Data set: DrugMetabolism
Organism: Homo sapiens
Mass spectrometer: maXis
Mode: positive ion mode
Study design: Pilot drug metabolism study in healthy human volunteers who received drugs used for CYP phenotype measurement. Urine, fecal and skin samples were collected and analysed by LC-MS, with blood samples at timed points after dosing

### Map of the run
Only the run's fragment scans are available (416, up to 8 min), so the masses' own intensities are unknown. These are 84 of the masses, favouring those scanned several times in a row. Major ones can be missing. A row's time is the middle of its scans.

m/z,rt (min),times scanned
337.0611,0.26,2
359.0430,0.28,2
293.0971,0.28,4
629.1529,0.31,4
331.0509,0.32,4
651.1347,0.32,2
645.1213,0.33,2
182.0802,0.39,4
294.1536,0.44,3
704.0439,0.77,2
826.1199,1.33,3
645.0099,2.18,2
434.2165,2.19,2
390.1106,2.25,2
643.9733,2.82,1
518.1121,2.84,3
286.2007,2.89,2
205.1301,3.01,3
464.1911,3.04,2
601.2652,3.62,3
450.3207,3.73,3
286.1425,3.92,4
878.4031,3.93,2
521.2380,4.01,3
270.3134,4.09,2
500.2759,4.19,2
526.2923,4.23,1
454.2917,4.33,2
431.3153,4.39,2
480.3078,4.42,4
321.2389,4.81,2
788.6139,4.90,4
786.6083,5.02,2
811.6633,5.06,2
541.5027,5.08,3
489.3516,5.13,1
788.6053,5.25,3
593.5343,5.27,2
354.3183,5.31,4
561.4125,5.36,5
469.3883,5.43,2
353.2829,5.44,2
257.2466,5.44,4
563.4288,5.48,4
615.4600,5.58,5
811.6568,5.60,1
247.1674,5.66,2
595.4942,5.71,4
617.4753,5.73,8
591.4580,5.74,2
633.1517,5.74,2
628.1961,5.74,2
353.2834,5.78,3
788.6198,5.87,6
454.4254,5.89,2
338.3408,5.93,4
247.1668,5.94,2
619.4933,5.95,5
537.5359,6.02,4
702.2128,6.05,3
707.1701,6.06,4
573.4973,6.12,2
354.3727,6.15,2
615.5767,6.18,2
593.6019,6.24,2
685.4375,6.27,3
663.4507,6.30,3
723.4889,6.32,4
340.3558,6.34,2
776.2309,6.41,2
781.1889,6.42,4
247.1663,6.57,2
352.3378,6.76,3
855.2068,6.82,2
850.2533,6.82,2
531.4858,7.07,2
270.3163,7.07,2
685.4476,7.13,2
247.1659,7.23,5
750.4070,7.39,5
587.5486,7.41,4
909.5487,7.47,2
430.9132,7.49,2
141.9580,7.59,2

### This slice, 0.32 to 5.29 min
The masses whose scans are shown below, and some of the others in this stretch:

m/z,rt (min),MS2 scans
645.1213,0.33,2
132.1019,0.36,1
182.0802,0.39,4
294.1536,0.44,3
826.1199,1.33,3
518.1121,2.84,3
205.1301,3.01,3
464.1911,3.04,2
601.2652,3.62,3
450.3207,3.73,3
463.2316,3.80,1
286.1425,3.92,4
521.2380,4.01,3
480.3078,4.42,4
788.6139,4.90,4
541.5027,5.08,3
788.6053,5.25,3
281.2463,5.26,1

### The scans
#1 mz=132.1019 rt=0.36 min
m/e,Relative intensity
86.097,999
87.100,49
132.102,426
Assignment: C6H14NO2+; most likely C6H13NO2 as [M+H]+. No structure assigned. Estimated probability 0.99. Likely class: Carboxylic acids and derivatives.
Possible structures for C6H13NO2 [M+H]+ (probability): 2-(propylamino)propanoic acid, CCCNC(C)C(=O)O 0.10; Leucine, CC(C)CC(N)C(=O)O 0.09; something else 0.81
Peak formulas, by exact mass: 132.102 precursor; 86.097 C5H12N+

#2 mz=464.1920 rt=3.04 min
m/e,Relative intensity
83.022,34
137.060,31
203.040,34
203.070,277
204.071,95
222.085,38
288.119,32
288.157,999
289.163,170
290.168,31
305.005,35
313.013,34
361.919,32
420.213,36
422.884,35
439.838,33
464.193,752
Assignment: C23H30NO9+; most likely C23H29NO9 as [M+H]+. No structure assigned. Estimated probability 0.93. Likely class: Organooxygen compounds.
Possible structures for C23H29NO9 [M+H]+ (probability): COc1cc(C=CC=CC(=O)N2CCCCC2)ccc1OC1OC(C(=O)O)C(O)C(O)C1O (in silico) 0.20; something else 0.80
Peak formulas, by exact mass: 464.193 precursor; 288.157 C17H22NO3+; 203.070 C12H11O3+

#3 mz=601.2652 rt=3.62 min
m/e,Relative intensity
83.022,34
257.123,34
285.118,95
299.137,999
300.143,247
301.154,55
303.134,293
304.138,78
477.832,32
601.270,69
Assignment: C33H37N4O7+; most likely C33H36N4O7 as [M+H]+. No structure assigned. Estimated probability 0.91. Likely class: Tetrapyrroles and derivatives.
Peak formulas, by exact mass: 299.137 C17H19N2O3+; 285.118 C11H17N4O5+

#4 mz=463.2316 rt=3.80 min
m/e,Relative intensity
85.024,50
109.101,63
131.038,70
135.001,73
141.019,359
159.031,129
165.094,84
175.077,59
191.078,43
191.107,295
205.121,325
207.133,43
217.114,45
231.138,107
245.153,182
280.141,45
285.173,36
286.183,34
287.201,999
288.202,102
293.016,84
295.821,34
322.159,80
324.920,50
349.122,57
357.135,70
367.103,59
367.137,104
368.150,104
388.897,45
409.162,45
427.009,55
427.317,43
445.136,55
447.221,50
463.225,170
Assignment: Ion formula C25H35O8+; adduct and structure open. Estimated probability 0.97.
Peak formulas, by exact mass: 367.137 C18H23O8+; 287.201 C19H27O2+; 245.153 C16H21O2+; 231.138 C15H19O2+; 205.121 C13H17O2+; 191.107 C12H15O2+; 141.019 C6H5O4+; 109.101 C8H13+

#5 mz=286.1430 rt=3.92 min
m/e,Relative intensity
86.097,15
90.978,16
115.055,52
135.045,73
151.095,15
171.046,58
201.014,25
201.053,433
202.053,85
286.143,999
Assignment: Ion formula C17H20NO3+; adduct and structure open. Estimated probability 1.00. Likely class: Benzodioxoles.
Peak formulas, by exact mass: 286.143 precursor; 201.053 C12H9O3+; 135.045 C8H7O2+; 115.055 C9H7+

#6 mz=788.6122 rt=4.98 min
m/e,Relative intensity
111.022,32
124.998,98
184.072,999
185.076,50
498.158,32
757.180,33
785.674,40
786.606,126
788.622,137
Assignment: Lipid: PC 36:1 (C44H86NO8P, [M+H]+).
Peak formulas, by exact mass: 788.622 precursor; 184.072 C5H15NO4P+; 124.998 C2H6O4P+

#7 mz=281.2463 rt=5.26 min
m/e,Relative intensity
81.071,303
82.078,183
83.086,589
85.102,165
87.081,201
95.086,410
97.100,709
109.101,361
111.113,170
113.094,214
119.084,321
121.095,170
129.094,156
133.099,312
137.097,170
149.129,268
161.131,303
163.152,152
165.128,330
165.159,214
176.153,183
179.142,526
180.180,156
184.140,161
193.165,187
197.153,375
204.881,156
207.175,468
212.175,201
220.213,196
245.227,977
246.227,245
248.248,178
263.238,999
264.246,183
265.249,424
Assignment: Ion formula C18H33O2+; adduct and structure open. Estimated probability 1.00. Likely class: Fatty Acyls.
Peak formulas, by exact mass: 263.238 C18H31O+; 245.227 C18H29+; 207.175 C14H23O+; 197.153 C12H21O2+; 179.142 C12H19O+; 165.128 C11H17O+; 137.097 C9H13O+; 133.099 C10H13+; 119.084 C9H11+; 113.094 C7H13O+; 109.101 C8H13+; 97.100 C7H13+; 95.086 C7H11+; 87.081 C5H11O+; 85.102 C6H13+; 83.086 C6H11+; 81.071 C6H9+

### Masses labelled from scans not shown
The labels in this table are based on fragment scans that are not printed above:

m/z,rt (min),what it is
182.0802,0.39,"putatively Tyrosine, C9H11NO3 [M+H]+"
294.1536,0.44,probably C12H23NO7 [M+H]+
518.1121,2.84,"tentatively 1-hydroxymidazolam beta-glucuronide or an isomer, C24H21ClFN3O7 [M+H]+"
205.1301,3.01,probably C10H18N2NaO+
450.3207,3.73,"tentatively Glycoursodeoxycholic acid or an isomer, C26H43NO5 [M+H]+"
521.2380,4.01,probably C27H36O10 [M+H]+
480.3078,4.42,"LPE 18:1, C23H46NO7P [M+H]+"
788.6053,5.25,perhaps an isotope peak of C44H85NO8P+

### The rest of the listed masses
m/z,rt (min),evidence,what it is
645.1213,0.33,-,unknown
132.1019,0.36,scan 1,probably C6H13NO2 [M+H]+
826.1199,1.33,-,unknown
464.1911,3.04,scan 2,probably C23H29NO9 [M+H]+
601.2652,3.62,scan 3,probably C33H36N4O7 [M+H]+
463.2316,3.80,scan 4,C25H35O8+
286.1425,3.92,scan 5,C17H20NO3+
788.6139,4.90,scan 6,"PC 36:1, C44H86NO8P [M+H]+"
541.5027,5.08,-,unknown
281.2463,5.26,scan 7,C18H33O2+